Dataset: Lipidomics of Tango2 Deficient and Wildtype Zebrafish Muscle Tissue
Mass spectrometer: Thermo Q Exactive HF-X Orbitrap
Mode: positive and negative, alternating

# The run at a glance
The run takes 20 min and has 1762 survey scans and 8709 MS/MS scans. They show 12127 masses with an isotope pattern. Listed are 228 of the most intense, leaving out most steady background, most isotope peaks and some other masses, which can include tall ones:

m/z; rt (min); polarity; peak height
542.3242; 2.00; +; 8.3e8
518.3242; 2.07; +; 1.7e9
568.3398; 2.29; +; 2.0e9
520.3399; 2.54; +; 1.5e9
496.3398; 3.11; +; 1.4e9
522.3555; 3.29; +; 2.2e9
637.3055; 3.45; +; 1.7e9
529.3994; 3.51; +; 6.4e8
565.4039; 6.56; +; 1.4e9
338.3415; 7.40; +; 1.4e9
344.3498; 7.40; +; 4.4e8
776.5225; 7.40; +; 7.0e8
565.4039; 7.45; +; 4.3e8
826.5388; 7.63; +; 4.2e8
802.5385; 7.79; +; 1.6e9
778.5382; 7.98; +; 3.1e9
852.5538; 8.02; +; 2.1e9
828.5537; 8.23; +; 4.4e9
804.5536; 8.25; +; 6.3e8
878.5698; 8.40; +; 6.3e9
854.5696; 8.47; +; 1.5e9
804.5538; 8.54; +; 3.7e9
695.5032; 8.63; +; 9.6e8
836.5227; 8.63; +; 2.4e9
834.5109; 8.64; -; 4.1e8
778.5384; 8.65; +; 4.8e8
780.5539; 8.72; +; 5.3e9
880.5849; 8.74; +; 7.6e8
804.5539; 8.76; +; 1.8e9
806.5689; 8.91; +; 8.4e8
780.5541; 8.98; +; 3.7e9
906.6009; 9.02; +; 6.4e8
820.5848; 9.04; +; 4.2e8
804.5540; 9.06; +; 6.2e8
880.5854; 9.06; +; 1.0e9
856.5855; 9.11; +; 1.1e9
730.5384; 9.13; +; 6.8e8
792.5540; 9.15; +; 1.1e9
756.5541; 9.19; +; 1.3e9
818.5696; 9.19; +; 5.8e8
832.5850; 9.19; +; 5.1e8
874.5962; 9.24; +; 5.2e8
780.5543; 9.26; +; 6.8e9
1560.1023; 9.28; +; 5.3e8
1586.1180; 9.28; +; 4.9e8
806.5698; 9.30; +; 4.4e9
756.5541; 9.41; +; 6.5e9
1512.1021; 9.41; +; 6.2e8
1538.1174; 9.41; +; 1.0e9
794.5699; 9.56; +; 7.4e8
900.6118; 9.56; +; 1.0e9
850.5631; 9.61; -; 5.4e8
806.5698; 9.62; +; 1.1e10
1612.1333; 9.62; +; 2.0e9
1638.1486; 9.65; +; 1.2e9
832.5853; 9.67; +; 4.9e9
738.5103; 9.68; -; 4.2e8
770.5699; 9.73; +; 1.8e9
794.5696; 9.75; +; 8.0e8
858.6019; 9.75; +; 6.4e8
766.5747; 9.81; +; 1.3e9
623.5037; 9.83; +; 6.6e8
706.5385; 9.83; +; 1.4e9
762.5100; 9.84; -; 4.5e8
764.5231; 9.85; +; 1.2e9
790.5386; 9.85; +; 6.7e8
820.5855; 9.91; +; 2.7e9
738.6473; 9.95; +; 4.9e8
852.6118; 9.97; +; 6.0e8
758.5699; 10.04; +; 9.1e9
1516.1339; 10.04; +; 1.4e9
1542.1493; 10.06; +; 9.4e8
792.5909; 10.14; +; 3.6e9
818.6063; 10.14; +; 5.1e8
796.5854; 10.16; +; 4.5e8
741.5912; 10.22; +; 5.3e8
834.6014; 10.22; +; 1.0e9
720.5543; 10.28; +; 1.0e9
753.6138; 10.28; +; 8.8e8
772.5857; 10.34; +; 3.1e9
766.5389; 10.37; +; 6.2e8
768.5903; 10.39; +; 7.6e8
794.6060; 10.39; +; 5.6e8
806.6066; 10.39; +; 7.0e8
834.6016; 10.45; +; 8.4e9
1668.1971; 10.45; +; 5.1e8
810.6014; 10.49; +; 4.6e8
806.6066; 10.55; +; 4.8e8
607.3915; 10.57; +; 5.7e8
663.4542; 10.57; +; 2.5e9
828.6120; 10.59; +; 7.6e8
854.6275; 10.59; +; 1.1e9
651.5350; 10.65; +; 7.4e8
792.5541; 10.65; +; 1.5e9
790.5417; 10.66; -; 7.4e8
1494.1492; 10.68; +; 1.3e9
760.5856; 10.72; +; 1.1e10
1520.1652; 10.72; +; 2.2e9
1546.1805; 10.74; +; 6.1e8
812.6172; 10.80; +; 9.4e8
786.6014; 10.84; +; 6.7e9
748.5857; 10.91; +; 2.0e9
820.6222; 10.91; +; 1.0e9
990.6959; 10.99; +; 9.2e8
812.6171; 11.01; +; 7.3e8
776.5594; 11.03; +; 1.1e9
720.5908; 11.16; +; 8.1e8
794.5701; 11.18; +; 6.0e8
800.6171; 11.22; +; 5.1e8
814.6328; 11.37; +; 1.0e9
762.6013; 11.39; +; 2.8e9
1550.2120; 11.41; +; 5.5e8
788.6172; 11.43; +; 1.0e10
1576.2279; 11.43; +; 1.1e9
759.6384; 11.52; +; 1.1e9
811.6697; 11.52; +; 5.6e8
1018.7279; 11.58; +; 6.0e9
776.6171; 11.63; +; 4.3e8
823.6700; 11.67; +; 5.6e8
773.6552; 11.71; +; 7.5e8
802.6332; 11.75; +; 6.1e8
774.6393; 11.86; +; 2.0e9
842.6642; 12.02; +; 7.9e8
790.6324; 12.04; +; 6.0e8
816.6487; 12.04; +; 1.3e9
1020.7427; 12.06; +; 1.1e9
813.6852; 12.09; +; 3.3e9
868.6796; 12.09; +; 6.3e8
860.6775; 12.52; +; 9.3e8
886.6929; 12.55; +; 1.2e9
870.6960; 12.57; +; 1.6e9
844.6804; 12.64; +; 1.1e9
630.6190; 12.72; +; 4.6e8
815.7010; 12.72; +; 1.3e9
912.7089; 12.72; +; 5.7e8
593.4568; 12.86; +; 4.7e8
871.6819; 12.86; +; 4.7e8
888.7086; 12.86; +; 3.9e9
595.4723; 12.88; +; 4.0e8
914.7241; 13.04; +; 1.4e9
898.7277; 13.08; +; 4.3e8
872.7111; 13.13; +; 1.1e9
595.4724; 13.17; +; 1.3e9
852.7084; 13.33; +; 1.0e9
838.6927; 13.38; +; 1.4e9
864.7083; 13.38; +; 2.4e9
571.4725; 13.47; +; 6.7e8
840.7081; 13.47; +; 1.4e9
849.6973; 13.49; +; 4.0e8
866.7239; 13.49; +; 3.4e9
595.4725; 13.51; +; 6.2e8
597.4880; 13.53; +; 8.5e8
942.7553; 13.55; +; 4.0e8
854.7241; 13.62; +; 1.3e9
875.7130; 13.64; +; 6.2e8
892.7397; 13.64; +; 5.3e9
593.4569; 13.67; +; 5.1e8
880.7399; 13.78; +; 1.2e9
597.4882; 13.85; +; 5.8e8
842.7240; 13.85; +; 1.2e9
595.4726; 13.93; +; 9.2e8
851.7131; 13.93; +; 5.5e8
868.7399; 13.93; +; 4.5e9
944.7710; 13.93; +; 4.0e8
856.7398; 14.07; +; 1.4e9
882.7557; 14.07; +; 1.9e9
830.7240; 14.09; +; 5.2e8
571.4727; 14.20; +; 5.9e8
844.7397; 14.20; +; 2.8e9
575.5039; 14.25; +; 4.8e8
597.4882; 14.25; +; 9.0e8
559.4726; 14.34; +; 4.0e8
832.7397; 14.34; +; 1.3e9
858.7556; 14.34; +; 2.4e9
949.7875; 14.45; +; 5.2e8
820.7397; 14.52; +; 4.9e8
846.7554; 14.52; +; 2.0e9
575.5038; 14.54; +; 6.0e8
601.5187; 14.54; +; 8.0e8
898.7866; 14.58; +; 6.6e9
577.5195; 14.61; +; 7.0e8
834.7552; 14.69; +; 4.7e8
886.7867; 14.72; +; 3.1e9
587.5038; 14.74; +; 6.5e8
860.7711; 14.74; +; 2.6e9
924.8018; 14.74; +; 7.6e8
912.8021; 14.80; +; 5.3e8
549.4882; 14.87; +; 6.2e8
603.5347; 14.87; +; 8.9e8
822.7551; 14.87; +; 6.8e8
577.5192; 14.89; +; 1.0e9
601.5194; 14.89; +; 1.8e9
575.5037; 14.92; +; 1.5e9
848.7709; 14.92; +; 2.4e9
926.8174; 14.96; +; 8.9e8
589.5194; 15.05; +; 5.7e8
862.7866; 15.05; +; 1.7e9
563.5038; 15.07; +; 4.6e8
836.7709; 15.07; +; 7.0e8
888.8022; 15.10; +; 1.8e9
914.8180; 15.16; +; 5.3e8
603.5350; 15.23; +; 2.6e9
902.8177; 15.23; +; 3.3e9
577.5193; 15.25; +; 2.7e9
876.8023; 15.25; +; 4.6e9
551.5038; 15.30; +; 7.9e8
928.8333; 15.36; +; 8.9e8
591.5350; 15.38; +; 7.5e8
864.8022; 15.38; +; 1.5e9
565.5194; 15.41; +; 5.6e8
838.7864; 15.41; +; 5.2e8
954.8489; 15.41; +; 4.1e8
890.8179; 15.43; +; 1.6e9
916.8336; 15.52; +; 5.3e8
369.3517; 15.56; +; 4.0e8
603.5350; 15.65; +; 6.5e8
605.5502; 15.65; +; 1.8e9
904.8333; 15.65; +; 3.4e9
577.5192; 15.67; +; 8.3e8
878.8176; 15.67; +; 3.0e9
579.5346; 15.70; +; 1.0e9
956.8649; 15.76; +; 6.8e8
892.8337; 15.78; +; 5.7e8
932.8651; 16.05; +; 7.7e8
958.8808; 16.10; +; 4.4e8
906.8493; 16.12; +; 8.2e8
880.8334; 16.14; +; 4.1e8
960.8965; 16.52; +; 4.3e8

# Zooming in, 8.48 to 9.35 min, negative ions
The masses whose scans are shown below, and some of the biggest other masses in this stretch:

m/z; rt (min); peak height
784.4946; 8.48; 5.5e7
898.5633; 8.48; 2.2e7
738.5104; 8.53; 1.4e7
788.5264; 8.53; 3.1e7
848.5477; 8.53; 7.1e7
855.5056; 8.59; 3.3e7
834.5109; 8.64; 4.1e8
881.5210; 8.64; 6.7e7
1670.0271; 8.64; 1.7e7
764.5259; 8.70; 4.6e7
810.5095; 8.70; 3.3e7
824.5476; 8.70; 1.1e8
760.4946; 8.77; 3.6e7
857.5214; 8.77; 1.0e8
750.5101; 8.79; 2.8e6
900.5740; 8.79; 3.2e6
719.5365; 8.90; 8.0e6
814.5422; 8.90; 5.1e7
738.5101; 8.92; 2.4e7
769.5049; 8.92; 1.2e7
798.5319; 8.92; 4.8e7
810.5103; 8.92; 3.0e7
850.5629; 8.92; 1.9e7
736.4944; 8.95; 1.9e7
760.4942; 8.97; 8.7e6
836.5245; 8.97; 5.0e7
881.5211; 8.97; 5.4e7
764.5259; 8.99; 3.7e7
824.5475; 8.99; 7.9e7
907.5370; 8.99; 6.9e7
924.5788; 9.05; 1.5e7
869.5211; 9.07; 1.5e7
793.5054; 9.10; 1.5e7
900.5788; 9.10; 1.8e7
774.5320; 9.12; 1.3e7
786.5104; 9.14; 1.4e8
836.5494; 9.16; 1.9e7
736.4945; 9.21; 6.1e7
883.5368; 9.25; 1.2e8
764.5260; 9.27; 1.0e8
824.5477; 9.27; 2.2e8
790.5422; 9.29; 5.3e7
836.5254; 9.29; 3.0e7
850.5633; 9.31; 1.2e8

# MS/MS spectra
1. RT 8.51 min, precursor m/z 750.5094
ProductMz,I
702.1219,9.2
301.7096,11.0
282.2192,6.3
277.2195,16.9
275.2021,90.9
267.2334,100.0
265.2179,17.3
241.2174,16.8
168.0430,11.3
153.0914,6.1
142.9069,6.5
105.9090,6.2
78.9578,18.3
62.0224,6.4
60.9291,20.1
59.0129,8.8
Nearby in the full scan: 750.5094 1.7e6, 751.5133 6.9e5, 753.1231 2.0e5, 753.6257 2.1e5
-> C42H73NO8P-; most likely C42H74NO8P as [M-H]-. No structure assigned. Confidence 0.95.
Peaks:
  168.0430: C4H11NO4P-
  241.2174: C15H29O2-
  265.2179: C17H29O2-
  267.2334: C17H31O2-
  275.2021: C18H27O2-
  277.2195: C18H29O2-

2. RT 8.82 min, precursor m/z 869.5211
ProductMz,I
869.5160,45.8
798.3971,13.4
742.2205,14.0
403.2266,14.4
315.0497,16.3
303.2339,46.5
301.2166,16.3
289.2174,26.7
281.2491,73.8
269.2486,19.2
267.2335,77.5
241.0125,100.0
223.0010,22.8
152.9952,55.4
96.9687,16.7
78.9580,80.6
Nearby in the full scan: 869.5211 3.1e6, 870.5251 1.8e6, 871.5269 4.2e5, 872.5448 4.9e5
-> Level 3: PI 37:5 | C46H79O13P | [M-H]-. Only the total of carbons and double bonds is known.
Peaks:
  241.0125: C6H10O8P-
  267.2335: C17H31O2-
  269.2486: C17H33O2-
  281.2491: C18H33O2-
  289.2174: C19H29O2-
  303.2339: C20H31O2-
  315.0497: C9H16O10P-
  403.2266: C20H36O6P-
  869.5160: precursor

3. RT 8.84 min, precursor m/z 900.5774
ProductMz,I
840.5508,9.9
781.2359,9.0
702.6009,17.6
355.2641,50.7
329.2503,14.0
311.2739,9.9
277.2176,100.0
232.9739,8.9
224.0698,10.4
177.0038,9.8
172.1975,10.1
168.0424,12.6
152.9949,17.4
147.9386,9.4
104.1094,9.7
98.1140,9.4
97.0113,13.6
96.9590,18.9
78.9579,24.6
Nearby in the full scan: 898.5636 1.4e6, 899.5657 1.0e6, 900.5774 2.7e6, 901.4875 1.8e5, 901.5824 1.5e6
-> Lipid PC 42:9 (C50H82NO8P, [M+HCOO]-); chains and positions are not fixed. Confidence 1.00.
Peaks:
  104.1094: C5H14NO-
  177.0038: C5H5O7-
  224.0698: C7H15NO5P-
  277.2176: C18H29O2-
  329.2503: C22H33O2-
  355.2641: C17H40O5P-

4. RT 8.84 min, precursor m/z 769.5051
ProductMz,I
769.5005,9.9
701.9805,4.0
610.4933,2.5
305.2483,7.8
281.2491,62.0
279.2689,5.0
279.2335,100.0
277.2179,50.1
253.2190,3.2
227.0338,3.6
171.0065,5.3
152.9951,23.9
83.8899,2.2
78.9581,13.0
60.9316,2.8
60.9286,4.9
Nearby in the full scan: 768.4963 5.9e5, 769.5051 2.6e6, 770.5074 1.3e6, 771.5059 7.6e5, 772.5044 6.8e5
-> Level 3: PG 36:4 | C42H75O10P | [M-H]-. Only the total of carbons and double bonds is known.
Peaks:
  171.0065: C3H8O6P-
  277.2179: C18H29O2-
  279.2335: C18H31O2-
  281.2491: C18H33O2-
  769.5005: precursor

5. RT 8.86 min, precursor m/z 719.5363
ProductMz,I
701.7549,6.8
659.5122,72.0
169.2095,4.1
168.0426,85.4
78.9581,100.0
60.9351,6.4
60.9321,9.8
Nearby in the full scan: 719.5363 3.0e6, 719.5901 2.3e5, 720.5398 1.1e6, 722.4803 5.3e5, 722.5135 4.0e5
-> Level 3: SM 32:1;O2 | C37H75N2O6P | [M+HCOO]-.
Peaks:
  168.0426: C8H8O4-•

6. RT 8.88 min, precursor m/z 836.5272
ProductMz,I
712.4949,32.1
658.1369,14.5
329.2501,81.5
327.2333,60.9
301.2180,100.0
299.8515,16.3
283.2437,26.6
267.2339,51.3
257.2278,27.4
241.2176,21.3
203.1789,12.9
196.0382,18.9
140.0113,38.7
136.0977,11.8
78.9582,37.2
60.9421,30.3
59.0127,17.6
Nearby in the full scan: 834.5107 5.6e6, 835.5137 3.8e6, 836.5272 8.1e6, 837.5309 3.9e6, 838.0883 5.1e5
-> Fragments are those of a phosphatidylethanolamine. Mass fits PE 22:5_22:6, C49H76NO8P, as [M-H]-.
Peaks:
  136.0977: C5H14NO3-
  140.0113: C6H4O4-•
  196.0382: C5H11NO5P-
  241.2176: C15H29O2-
  257.2278: C19H29-
  267.2339: C17H31O2-
  283.2437: C21H31-
  301.2180: C20H29O2-
  329.2501: C22H33O2-

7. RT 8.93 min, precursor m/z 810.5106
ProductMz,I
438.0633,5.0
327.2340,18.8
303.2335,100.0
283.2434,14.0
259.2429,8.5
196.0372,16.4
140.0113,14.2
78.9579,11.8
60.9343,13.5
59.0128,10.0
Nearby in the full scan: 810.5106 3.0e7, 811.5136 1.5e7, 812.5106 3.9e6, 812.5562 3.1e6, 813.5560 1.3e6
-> [M-H]- of PE 20:4_22:6, C47H74NO8P (rule-based lipid annotation).
Peaks:
  140.0113: C6H4O4-•
  283.2434: C21H31-
  303.2335: C20H31O2-
  327.2340: C22H31O2-

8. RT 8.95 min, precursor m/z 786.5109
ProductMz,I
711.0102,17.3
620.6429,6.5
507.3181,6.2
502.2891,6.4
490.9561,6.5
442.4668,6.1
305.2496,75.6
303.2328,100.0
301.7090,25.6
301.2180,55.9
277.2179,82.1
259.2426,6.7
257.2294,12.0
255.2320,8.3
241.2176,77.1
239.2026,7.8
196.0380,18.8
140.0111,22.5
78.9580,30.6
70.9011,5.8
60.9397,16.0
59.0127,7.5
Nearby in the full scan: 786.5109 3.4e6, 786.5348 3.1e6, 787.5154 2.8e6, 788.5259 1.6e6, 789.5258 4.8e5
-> Fragments are those of a phosphatidylethanolamine. Mass fits PE 40:8, C45H74NO8P, as [M-H]-.
Peaks:
  140.0111: C6H4O4-•
  196.0380: C5H11NO5P-
  239.2026: C15H27O2-
  241.2176: C15H29O2-
  257.2294: C19H29-
  277.2179: C18H29O2-
  301.2180: C20H29O2-
  305.2496: C20H33O2-

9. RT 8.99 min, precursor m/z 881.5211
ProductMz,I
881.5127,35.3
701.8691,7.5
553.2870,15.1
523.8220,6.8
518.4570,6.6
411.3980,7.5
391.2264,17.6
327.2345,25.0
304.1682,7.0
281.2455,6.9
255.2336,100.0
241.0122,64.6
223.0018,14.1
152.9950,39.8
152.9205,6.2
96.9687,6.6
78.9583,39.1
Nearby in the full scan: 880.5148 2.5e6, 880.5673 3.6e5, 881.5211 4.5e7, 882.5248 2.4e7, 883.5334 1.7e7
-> phosphatidylinositol; PI 16:0_22:6; C47H79O13P; [M-H]-.
Peaks:
  223.0018: C6H8O7P-
  241.0122: C6H10O8P-
  255.2336: C16H31O2-
  327.2345: C22H31O2-
  391.2264: C19H36O6P-
  881.5127: precursor

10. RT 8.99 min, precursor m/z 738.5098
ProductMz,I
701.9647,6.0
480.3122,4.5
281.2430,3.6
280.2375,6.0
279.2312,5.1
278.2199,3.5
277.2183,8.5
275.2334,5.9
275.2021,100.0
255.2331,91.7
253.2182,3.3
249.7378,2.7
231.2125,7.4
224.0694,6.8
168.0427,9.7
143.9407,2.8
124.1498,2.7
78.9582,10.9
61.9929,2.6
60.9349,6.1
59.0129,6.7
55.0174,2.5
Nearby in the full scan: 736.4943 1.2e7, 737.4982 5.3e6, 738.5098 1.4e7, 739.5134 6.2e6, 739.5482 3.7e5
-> C41H73NO8P-; most likely C41H74NO8P as [M-H]-. No structure assigned. Confidence 0.97. Likely class: Glycerophospholipids.
Peaks:
  224.0694: C7H15NO5P-
  231.2125: C17H27-
  255.2331: C16H31O2-
  275.2021: C18H27O2-
  277.2183: C18H29O2-
  480.3122: C23H47NO7P-
Ranked candidates for C41H74NO8P [M-H]-:
  CCC=CCC=CCC=CCC=CCCCCC(=O)OC(COC(=O)CCCCCCCCCCCCCCC)COP(=O)(O)OCCN(C)C: 0.20
  CCC=CCC=CCC=CCC=CCCCCC(=O)OCC(COP(=O)(O)OCCN(C)C)OC(=O)CCCCCCCCCCCCCCC: 0.19
  something else: 0.61

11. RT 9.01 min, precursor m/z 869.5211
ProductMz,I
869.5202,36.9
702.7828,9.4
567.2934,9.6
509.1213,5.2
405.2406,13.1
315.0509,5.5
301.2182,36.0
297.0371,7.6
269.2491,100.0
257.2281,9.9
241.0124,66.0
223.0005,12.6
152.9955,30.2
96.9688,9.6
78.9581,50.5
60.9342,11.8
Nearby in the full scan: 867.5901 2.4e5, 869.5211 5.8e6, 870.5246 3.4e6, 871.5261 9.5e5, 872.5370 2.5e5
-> The fragments point to phosphatidylinositol: PI 17:0_20:5, C46H79O13P, [M-H]-.
Peaks:
  152.9955: C3H6O5P-
  241.0124: C6H10O8P-
  257.2281: C19H29-
  269.2491: C17H33O2-
  301.2182: C20H29O2-
  315.0509: C9H16O10P-
  869.5202: precursor

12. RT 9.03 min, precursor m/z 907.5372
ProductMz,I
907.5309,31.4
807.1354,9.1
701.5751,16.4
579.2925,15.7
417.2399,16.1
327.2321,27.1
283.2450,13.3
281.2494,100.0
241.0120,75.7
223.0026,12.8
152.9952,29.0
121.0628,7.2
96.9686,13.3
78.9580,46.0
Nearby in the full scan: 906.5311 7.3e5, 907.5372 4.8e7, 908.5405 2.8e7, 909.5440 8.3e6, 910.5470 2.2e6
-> Lipid: PI 18:1_22:6 (C49H81O13P, [M-H]-).
Peaks:
  223.0026: C6H8O7P-
  241.0120: C6H10O8P-
  281.2494: C18H33O2-
  283.2450: C21H31-
  327.2321: C15H36O5P-
  701.5751: C44H77O6-
  907.5309: precursor

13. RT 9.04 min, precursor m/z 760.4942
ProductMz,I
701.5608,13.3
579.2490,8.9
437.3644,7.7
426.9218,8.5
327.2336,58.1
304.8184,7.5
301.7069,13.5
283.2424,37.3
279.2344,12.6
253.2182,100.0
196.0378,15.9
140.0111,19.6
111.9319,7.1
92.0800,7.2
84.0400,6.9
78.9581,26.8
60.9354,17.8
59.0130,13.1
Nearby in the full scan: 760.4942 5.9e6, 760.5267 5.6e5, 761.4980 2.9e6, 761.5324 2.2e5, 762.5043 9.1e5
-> Elutes with scan 10, and together they fit one molecule, C41H74NO8P, as [M-H]- there and [M+Na-2H]- here. Going by this scan only: Level 3: PE 16:1_22:6 | C43H72NO8P | [M-H]-.
Peaks:
  140.0111: C6H4O4-•
  196.0378: C9H8O5-•
  253.2182: C16H29O2-
  279.2344: C18H31O2-
  327.2336: C22H31O2-
  437.3644: C27H49O4-

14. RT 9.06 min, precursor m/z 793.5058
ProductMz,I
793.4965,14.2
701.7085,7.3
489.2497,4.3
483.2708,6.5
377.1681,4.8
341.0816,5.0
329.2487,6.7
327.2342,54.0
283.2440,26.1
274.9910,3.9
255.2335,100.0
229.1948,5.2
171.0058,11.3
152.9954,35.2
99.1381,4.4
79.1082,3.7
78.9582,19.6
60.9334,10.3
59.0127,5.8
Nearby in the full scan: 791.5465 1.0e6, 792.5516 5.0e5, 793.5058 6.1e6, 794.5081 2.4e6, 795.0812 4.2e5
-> [M-H]- of PG 16:0_22:6, C44H75O10P (rule-based lipid annotation).
Peaks:
  255.2335: C16H31O2-
  283.2440: C21H31-
  327.2342: C22H31O2-
  329.2487: C22H33O2-
  341.0816: C15H18O7P-
  793.4965: precursor

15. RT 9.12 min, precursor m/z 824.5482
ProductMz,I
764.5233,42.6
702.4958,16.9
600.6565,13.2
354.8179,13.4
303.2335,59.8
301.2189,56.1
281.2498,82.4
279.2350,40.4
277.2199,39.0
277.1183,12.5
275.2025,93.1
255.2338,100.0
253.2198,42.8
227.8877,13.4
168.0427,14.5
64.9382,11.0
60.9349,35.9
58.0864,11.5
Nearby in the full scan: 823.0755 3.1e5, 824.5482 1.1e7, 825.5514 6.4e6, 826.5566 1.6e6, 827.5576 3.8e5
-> [M+HCOO]- of PC 36:5, C44H78NO8P (rule-based lipid annotation). Sum composition; the individual chains are not resolved.
Peaks:
  168.0427: C8H8O4-•
  255.2338: C16H31O2-
  275.2025: C18H27O2-
  279.2350: C18H31O2-
  281.2498: C18H33O2-
  301.2189: C20H29O2-
  303.2335: C20H31O2-

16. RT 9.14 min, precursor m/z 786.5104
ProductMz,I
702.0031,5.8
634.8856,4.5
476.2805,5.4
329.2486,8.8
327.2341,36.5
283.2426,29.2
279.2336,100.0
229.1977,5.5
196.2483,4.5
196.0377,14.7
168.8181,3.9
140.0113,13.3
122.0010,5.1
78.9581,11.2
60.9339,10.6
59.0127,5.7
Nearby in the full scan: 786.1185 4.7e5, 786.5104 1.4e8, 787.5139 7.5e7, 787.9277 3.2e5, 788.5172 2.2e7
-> phosphatidylethanolamine; PE 18:2_22:6; C45H74NO8P; [M-H]-.
Peaks:
  122.0010: C2H5NO3P-
  140.0113: C6H4O4-•
  196.0377: C9H8O5-•
  229.1977: C17H25-
  279.2336: C18H31O2-
  327.2341: C22H31O2-
  329.2486: C22H33O2-
  476.2805: C23H43NO7P-

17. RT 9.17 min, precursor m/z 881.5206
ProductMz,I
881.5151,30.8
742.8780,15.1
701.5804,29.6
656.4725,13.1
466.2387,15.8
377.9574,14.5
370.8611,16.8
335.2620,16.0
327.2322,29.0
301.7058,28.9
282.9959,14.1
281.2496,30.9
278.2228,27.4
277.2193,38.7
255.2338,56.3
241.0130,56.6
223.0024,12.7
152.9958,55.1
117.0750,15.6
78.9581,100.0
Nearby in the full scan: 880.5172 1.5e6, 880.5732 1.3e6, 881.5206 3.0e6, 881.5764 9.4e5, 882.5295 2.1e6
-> phosphatidylinositol; PI 16:0_22:6; C47H79O13P; [M-H]-.
Peaks:
  152.9958: C3H6O5P-
  223.0024: C6H8O7P-
  241.0130: C6H10O8P-
  255.2338: C16H31O2-
  277.2193: C18H29O2-
  281.2496: C18H33O2-
  327.2322: C15H36O5P-
  335.2620: C21H35O3-
  466.2387: C28H34O6-•
  881.5151: precursor

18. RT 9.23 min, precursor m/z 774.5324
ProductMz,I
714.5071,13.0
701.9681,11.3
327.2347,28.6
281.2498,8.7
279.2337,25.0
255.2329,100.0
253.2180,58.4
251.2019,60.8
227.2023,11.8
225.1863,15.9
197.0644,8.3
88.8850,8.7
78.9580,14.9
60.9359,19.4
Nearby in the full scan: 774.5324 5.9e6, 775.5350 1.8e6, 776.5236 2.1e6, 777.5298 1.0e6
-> phosphatidylcholine; PC 32:2; C40H76NO8P; [M+HCOO]-. Sum composition; the individual chains are not resolved.
Peaks:
  225.1863: C14H25O2-
  227.2023: C14H27O2-
  251.2019: C16H27O2-
  253.2180: C16H29O2-
  279.2337: C18H31O2-
  281.2498: C18H33O2-
  327.2347: C22H31O2-

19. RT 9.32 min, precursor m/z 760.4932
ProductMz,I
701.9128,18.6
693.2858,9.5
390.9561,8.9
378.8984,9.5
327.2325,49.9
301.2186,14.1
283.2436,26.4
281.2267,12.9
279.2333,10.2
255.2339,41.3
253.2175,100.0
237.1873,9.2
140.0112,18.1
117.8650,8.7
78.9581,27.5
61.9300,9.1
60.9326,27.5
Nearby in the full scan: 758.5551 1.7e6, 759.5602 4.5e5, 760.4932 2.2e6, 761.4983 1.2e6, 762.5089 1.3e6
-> This mass peaks at the same time as that of scan 10, and together they fit one molecule, C41H74NO8P, as [M-H]- there and [M+Na-2H]- here. Without that clue: PE 16:1_22:6, C43H72NO8P, [M-H]-; phosphatidylethanolamine by its class-specific fragments. Double-bond positions are not determined.
Peaks:
  140.0112: C6H4O4-•
  237.1873: C15H25O2-
  253.2175: C16H29O2-
  255.2339: C16H31O2-
  279.2333: C18H31O2-
  281.2267: C14H34O3P-
  283.2436: C21H31-
  301.2186: C20H29O2-
  327.2325: C15H36O5P-

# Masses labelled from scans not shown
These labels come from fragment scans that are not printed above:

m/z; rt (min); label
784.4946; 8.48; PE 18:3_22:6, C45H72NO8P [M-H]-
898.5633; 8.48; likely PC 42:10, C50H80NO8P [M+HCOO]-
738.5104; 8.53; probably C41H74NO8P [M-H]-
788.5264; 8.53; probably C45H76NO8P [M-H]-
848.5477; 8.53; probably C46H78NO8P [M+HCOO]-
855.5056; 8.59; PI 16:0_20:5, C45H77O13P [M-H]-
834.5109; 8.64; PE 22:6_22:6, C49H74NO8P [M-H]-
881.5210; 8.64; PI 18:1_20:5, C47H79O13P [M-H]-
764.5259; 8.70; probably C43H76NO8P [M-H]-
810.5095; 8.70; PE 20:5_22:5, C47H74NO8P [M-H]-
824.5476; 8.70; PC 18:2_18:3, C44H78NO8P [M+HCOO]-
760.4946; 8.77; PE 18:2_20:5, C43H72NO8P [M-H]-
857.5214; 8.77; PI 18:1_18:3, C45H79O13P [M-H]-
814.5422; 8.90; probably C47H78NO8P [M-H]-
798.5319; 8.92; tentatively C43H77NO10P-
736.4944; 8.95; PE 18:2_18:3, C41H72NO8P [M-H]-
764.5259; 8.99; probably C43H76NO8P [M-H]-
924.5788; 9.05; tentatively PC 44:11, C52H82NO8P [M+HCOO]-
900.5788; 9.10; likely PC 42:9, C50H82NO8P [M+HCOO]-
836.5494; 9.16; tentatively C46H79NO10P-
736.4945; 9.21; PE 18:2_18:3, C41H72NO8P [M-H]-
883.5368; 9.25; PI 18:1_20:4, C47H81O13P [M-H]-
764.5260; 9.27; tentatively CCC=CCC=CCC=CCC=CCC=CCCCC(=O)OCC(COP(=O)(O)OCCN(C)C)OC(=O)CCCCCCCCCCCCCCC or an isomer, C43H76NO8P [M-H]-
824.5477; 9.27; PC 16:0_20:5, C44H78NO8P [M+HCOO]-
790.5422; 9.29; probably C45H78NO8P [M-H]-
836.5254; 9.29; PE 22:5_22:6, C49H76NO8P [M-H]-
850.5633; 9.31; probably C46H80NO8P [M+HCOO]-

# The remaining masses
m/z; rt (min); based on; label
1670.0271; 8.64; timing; probably [2M-H]- of the molecule that gives 834.5109 (PE 22:6_22:6)
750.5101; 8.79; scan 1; probably C42H74NO8P [M-H]-
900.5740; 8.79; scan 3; PC 42:9, C50H82NO8P [M+HCOO]-
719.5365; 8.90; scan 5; SM 32:1;O2, C37H75N2O6P [M+HCOO]-
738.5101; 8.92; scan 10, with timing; probably [M-H]- of the molecule that gives 798.5319 (tentatively C41H74NO8P)
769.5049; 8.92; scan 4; PG 36:4 or its isomer BMP, C42H75O10P [M-H]-
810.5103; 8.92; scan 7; PE 20:4_22:6, C47H74NO8P [M-H]-
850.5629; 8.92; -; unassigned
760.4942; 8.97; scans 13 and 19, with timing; PE 16:1_22:6, C43H72NO8P [M-H]-, though it may just be [M+Na-2H]- of the molecule that gives 738.5101 (C41H74NO8P)
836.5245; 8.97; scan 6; PE 22:5_22:6, C49H76NO8P [M-H]-
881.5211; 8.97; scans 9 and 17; PI 16:0_22:6, C47H79O13P [M-H]-
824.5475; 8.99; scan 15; PC 36:5, C44H78NO8P [M+HCOO]-
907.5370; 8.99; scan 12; PI 18:1_22:6, C49H81O13P [M-H]-
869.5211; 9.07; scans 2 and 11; PI 37:5, C46H79O13P [M-H]-
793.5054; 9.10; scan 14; PG 16:0_22:6 or its isomer BMP, C44H75O10P [M-H]-
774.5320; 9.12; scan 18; PC 32:2, C40H76NO8P [M+HCOO]-
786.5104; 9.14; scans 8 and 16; PE 40:8, C45H74NO8P [M-H]-

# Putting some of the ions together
- At 8.64 min, 2 masses probably come from one molecule, PE 22:6_22:6 (C49H74NO8P): 834.5109 [M-H]- and 1670.0271 [2M-H]-.
- At 8.92 min, 2 masses probably come from one molecule, C41H74NO8P: 798.5319 [M+CH3COO]- and 738.5101 [M-H]-.